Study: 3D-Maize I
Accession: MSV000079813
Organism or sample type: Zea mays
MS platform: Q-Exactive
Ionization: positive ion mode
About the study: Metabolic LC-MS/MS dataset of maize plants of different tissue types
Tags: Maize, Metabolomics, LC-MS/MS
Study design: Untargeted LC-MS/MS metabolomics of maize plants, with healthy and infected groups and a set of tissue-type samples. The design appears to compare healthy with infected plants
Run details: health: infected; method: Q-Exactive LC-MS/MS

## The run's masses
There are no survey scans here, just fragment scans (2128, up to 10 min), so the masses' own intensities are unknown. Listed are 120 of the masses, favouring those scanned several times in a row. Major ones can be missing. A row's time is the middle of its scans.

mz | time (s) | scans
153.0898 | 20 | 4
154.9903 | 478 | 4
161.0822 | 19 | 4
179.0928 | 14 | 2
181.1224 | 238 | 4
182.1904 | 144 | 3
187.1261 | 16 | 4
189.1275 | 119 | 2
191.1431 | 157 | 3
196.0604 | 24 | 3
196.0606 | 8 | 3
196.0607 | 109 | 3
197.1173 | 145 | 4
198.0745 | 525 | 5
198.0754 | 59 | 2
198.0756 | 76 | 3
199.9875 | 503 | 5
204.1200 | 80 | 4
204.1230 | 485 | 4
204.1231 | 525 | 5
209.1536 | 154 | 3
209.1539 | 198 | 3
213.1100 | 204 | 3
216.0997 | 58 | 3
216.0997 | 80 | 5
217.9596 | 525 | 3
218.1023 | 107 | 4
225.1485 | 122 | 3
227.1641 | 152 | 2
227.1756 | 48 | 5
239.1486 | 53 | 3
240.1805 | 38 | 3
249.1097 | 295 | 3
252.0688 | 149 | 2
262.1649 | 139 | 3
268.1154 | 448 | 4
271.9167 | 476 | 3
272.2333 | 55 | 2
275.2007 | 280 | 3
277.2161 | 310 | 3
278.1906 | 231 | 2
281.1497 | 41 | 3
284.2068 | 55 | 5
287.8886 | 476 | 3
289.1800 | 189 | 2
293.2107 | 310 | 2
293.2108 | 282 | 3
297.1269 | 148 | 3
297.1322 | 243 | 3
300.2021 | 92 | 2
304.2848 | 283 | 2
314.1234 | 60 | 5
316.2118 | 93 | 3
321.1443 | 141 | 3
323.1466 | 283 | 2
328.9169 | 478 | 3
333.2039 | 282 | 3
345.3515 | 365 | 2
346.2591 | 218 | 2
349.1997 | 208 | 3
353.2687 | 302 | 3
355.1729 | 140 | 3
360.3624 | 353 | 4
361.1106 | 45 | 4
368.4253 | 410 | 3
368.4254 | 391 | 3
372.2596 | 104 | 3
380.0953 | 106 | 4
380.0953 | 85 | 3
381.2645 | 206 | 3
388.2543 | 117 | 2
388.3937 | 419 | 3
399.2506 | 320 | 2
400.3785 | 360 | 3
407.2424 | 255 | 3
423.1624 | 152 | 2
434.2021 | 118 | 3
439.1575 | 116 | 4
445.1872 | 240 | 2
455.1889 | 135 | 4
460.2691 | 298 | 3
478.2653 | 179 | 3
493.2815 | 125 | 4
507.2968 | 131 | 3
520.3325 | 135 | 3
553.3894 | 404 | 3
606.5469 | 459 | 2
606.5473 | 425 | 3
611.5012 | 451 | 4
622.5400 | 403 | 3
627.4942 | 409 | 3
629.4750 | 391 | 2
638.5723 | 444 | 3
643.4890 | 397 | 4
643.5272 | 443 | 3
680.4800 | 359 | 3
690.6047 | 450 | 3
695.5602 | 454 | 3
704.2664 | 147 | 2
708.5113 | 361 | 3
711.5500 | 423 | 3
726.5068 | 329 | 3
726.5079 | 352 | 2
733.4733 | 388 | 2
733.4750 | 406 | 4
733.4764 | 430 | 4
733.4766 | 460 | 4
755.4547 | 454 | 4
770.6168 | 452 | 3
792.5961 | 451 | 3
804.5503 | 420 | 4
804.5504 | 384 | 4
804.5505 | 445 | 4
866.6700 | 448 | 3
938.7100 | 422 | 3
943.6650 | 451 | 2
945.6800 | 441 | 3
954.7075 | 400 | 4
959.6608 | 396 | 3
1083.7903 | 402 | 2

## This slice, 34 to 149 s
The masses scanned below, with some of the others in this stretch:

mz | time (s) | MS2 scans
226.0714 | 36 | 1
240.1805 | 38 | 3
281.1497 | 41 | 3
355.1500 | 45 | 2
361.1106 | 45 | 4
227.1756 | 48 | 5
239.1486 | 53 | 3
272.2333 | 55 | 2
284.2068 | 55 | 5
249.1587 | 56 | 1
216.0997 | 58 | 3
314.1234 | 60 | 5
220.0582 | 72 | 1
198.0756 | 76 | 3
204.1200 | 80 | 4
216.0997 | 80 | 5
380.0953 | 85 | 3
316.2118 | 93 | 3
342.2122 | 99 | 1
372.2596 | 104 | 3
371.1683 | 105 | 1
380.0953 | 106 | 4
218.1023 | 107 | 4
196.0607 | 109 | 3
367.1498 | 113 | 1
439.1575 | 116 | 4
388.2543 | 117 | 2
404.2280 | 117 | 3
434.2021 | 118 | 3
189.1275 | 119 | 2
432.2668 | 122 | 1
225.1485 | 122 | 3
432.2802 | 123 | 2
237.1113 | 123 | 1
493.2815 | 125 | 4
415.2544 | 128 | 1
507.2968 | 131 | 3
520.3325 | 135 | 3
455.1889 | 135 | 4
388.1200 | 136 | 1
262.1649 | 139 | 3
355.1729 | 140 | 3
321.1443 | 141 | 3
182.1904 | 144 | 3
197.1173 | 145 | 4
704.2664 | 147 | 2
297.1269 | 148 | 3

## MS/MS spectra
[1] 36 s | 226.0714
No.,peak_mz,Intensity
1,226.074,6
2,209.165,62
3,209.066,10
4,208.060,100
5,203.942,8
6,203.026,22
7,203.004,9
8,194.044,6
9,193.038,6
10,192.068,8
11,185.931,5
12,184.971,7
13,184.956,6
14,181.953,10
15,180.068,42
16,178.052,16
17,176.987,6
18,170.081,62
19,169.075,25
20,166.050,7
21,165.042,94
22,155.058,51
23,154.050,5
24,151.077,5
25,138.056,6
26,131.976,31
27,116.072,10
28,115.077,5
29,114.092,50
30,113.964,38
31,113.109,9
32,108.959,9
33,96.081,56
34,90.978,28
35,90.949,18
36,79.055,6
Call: Ion C10H12NO5+, likely [M+H]+ of C10H11NO5; structure open. Estimated probability 0.74.
Fragment ions: 226.074 precursor | 208.060 C10H10NO4+ loss of H2O | 170.081 C8H12NO3+ loss of C2O2 | 166.050 C8H8NO3+ loss of C2H4O2 | 165.042 C8H7NO3+• | 155.058 C7H9NO3+• | 154.050 C7H8NO3+ loss of C3H4O2 | 138.056 C7H8NO2+ loss of C3H4O3 | 96.081 C6H10N+ loss of C4H2O5 | 79.055 C6H7+ loss of C4H5NO5

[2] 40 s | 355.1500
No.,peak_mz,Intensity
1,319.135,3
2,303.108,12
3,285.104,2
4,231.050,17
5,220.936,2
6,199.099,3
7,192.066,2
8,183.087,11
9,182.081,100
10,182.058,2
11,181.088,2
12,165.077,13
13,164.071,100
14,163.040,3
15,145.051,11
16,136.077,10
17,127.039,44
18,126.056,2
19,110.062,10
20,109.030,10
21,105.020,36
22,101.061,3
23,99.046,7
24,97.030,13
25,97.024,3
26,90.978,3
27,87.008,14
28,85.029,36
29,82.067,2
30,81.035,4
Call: Ion formula probably C16H23N2O7+. Estimated probability 0.62.
Fragment ions: 231.050 C9H11O7+ loss of C7H12N2 | 182.081 C9H12NO3+ loss of C7H11NO4 | 164.071 C9H10NO2+ loss of C7H13NO5 | 127.039 C6H7O3+ | 87.008 C3H3O3+ | 85.029 C4H5O2+

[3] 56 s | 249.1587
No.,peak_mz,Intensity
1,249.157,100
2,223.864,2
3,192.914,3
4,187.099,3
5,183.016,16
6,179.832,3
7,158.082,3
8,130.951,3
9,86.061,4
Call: Ion formula probably C12H22N2NaO2+. This scan alone may not settle the call.

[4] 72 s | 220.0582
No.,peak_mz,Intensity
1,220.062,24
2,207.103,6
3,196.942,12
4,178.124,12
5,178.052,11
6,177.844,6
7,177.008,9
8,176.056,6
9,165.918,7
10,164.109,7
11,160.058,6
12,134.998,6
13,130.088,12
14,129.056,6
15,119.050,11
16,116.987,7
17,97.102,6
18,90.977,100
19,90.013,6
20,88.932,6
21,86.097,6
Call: Composition C9H11NNaO4+; not identified further. Another ion of the same compound would help confirm this. Much of the strong signal is not assigned to this ion.

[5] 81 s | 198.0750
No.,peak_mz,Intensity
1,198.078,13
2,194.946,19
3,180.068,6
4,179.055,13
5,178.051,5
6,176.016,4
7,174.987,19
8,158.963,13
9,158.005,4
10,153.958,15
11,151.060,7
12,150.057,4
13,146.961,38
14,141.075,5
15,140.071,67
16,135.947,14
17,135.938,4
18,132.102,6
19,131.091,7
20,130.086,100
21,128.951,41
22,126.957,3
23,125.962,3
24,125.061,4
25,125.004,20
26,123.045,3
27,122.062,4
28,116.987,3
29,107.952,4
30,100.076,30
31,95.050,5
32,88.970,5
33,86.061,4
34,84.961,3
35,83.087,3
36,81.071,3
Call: Ion formula probably C9H12NO4+. This scan alone may not settle the call. Estimated probability 0.83.
Structure candidates for C9H11NO4 [M+H]+, most likely first: methyl 5-acetyl-3-ethyl-1,2-oxazole-4-carboxylate, CCc1noc(C(C)=O)c1C(=O)OC (11%) | other (89%)
Fragment ions: 198.078 precursor | 140.071 C7H10NO2+ loss of C2H2O2 | 100.076 C5H10NO+ loss of C4H2O3 | 95.050 C6H7O+ loss of C3H5NO3

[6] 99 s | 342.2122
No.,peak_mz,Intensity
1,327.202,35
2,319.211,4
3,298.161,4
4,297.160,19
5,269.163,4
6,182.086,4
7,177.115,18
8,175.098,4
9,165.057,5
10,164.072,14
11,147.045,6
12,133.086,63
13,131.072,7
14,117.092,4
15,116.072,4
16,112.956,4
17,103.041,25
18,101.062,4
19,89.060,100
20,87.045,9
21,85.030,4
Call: Ion C14H32NO8+, likely [M+NH4]+ of C14H28O8; structure open. Estimated probability 0.94.
Structure candidates, most likely first: OCCOCCOC=COCCOCCOCCOCCO as [M+NH4]+ (in silico) (12%) | CCOC(=O)COCCOCCOCCOCCOCCO as [M+NH4]+ (7%) | NOCCOCCOCCOCCOCCOCCOCCO as [M+H]+ (4%) | other (77%)
Fragment ions: 177.115 C11H15NO+• | 147.045 C9H7O2+ | 133.086 C6H13O3+ | 89.060 C4H9O2+ | 87.045 C4H7O2+

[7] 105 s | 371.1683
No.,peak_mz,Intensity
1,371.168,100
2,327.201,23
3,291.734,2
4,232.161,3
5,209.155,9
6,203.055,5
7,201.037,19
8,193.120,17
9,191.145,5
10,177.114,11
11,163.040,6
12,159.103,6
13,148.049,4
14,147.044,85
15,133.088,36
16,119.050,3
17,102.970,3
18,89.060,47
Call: By mass alone: 159.103 C8H15O3+, 89.060 C4H9O2+.

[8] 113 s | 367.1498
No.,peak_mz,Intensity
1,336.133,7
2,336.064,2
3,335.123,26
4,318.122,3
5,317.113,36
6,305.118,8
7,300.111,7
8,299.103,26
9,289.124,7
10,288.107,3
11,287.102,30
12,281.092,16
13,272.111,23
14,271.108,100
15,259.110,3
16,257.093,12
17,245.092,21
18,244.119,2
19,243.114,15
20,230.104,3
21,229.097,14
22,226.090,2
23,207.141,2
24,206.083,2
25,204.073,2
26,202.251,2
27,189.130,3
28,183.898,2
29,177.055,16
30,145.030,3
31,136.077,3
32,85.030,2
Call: Ion C17H23N2O7+, likely [M+H]+ of C17H22N2O7; structure open. Estimated probability 0.96.
Fragment ions: 335.123 C16H19N2O6+ loss of CH4O | 317.113 C16H17N2O5+ | 299.103 C16H15N2O4+ | 287.102 C15H15N2O4+ | 281.092 C16H13N2O3+ | 271.108 C15H15N2O3+ | 257.093 C14H13N2O3+ | 245.092 C13H13N2O3+ loss of C4H10O4 | 243.114 C14H15N2O2+ loss of C3H8O5 | 229.097 C13H13N2O2+ loss of C4H10O5 | 177.055 C10H9O3+ loss of C7H14N2O4

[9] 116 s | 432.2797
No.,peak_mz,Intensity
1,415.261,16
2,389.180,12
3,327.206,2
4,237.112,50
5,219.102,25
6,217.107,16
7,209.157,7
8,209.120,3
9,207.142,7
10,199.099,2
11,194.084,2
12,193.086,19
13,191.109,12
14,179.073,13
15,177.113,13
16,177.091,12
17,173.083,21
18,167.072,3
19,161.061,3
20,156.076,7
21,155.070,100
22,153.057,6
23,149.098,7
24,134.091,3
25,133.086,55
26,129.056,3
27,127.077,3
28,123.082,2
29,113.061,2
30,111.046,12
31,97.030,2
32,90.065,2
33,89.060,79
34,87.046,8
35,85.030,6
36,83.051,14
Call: Composition C18H42NO10+; not identified further. Estimated probability 0.99.
Fragment ions: 237.112 C13H17O4+ | 219.102 C13H15O3+ | 217.107 C10H17O5+ | 193.086 C11H13O3+ | 177.113 C8H17O4+ | 177.091 C11H13O2+ | 173.083 C11H11NO+• | 155.070 C8H11O3+ | 133.086 C6H13O3+ | 89.060 C4H9O2+

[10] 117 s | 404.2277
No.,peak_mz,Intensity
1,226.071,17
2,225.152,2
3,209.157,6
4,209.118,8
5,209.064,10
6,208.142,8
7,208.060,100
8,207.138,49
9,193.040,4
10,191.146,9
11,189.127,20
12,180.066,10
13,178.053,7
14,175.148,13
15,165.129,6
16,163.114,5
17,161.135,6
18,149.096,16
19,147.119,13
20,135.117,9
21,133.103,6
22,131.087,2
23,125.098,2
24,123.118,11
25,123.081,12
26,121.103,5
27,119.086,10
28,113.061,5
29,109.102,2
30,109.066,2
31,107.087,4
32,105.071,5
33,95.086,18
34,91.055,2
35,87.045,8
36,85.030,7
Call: Composition C19H34NO8+; not identified further. Estimated probability 0.98.
Fragment ions: 209.118 C12H17O3+ loss of C7H17NO5 | 208.060 C10H10NO4+ | 207.138 C13H19O2+ loss of C6H15NO6 | 189.127 C13H17O+ | 180.066 C9H10NO3+ | 175.148 C13H19+ | 149.096 C10H13O+ | 135.117 C10H15+ | 123.081 C8H11O+ | 119.086 C9H11+ | 95.086 C7H11+ | 87.045 C4H7O2+

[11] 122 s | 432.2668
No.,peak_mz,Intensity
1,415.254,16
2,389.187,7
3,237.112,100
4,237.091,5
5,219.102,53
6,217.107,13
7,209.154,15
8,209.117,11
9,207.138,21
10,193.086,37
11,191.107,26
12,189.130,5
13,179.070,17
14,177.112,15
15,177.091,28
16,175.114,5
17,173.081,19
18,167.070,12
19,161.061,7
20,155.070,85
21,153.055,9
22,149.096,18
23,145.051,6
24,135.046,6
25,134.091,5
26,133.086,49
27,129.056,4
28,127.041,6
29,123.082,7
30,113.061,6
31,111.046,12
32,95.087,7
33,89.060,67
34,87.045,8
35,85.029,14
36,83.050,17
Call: By mass alone: 153.055 C8H9O3+, 89.060 C4H9O2+, 85.029 C4H5O2+, 83.050 C5H7O+.

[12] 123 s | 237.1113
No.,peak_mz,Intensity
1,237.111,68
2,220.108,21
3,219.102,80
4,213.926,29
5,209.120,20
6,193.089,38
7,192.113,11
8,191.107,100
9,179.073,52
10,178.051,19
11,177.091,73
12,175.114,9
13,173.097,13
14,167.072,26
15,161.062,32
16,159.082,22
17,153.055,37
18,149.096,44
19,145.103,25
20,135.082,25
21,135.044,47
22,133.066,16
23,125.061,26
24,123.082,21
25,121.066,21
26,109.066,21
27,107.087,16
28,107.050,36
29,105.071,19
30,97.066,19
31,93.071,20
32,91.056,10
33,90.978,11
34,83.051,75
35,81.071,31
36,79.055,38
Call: Losses from the precursor: H2O to 219.102, CH2O2 to 191.107, C2H4O2 to 177.091, CH2O2 + H2O to 173.097. By mass alone: 107.050 C7H7O+, 79.055 C6H7+.

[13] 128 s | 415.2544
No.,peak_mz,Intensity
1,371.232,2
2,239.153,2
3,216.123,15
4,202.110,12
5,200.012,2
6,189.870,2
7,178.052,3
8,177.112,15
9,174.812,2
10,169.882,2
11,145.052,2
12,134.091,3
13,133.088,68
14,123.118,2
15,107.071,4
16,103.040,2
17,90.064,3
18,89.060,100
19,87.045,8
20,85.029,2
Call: Ion formula probably C18H39O10+. Another ion of the same compound would help confirm this. Estimated probability 0.89.
Fragment ions: 177.112 C8H17O4+ | 89.060 C4H9O2+

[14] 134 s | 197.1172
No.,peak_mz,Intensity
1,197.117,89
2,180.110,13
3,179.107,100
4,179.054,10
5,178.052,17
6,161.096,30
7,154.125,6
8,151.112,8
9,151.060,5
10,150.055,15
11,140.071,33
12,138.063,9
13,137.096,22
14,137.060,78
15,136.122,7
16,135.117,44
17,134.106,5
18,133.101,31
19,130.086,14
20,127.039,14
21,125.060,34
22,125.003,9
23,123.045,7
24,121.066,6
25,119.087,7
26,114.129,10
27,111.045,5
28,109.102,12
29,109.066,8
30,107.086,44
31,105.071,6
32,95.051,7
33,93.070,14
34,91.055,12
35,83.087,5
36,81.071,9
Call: Likely Loliolide, CC1(C)CC(O)CC2(C)OC(=O)C=C12 (C11H16O3, [M+H]+). Estimated probability 0.80. Likely class: Benzofurans.
Structure candidates for C11H16O3 [M+H]+, most likely first: Loliolide, CC1(C)CC(O)CC2(C)OC(=O)C=C12 (80%) | other (20%)
Fragment ions: 197.117 precursor | 179.107 C11H15O2+ loss of H2O | 161.096 C11H13O+ loss of 2 H2O | 151.112 C10H15O+ loss of CH2O2 | 137.096 C9H13O+ loss of C2H4O2 | 137.060 C8H9O2+ loss of C3H8O | 135.117 C10H15+ loss of CH2O3 | 133.101 C10H13+ loss of CH2O2 + H2O | 127.039 C6H7O3+ loss of C5H10 | 125.060 C7H9O2+ loss of C4H8O | 109.102 C8H13+ loss of C3H4O3 | 107.086 C8H11+ loss of C3H6O3 | 93.070 C7H9+ loss of C4H8O3 | 91.055 C7H7+ loss of C4H10O3 | 83.087 C6H11+ loss of C5H6O3 | 81.071 C6H9+ loss of C5H8O3

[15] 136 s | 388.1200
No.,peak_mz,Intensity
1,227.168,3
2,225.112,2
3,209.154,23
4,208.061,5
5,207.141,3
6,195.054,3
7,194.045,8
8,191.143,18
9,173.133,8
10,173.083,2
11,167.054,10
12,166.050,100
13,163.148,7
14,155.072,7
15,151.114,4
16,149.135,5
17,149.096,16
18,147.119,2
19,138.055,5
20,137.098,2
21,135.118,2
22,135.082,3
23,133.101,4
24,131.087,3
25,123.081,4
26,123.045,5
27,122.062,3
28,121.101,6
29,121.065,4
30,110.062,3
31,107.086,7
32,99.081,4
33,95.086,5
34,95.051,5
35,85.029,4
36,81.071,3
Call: By mass alone: 173.133 C13H17+, 163.148 C12H19+, 123.045 C7H7O2+, 121.101 C9H13+, 107.086 C8H11+.

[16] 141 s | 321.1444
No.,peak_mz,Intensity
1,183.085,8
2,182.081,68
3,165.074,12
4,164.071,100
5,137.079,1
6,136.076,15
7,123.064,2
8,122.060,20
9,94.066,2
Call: Composition C16H21N2O5+; not identified further. Estimated probability 0.98.
Fragment ions: 182.081 C9H12NO3+ loss of C7H9NO2 | 164.071 C9H10NO2+ loss of C7H11NO3 | 136.076 C8H10NO+ loss of C8H11NO4 | 122.060 C7H8NO+ loss of C9H13NO4

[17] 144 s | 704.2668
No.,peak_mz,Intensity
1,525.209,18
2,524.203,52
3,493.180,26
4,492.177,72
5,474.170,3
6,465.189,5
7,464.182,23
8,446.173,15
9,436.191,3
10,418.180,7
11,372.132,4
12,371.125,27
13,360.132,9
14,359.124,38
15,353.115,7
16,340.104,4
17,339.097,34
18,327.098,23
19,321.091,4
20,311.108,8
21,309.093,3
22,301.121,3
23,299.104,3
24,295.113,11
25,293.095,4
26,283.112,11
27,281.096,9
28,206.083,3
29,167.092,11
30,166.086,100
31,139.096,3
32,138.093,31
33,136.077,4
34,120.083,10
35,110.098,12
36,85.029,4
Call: Losses from the precursor: C6H12O6 to 524.203. Formula candidates: C36H41F3NO10+ 0.81. Under C36H41F3NO10+: assigned ions: 446.173 C28H23F3NO+, 360.132 C12H23FNO10+, 327.098 C23H13F2+, 283.112 C21H15O+, 281.096 C21H13O+, 166.086 C9H12NO2+, 138.093 C5H13FNO2+, 120.083 C5H11FNO+.

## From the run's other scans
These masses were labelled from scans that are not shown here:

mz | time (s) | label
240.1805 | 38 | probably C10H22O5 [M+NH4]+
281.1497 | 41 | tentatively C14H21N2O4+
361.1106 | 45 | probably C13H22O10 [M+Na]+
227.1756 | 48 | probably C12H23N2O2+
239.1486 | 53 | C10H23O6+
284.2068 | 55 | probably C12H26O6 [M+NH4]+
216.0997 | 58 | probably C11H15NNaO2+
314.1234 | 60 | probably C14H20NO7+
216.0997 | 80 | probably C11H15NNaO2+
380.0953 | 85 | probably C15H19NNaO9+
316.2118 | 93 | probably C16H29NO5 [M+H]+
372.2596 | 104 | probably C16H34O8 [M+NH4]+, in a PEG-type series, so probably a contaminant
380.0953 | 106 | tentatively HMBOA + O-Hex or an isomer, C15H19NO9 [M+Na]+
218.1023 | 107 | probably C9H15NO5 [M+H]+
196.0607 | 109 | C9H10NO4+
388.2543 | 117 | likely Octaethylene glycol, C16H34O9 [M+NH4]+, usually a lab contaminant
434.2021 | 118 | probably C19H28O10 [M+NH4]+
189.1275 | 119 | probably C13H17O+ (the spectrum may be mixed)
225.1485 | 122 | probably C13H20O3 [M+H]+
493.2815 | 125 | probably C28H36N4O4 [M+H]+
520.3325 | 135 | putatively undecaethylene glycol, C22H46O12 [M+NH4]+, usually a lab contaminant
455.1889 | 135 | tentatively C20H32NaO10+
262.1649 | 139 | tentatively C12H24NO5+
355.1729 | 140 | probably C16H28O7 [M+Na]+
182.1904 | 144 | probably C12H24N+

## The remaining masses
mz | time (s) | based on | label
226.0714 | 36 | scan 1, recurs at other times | probably C10H11NO5 [M+H]+ (perhaps background, or a peak's tail)
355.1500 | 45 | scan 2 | tentatively C16H23N2O7+
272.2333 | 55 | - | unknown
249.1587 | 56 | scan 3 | tentatively C12H22N2NaO2+
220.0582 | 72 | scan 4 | probably C9H11NNaO4+ (the spectrum may be mixed)
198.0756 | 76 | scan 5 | tentatively C9H12NO4+
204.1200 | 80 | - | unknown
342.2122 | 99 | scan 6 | probably C14H28O8 [M+NH4]+
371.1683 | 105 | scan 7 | unknown
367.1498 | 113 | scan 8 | probably C17H22N2O7 [M+H]+
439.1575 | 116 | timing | probably [M+Na]+ of the molecule that gives 434.2021 (C19H28O10)
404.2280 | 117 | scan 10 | C19H34NO8+
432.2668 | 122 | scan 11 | unknown
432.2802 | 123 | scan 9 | C18H42NO10+
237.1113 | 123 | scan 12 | unknown
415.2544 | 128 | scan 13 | tentatively C18H39O10+
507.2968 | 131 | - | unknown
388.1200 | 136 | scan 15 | unknown
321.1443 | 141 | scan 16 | C16H21N2O5+
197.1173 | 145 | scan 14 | likely Loliolide, C11H16O3 [M+H]+
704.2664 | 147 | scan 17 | unknown
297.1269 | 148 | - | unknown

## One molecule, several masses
- At 118 s, 2 masses probably come from one molecule, C19H28O10: 434.2021 [M+NH4]+ and 439.1575 [M+Na]+.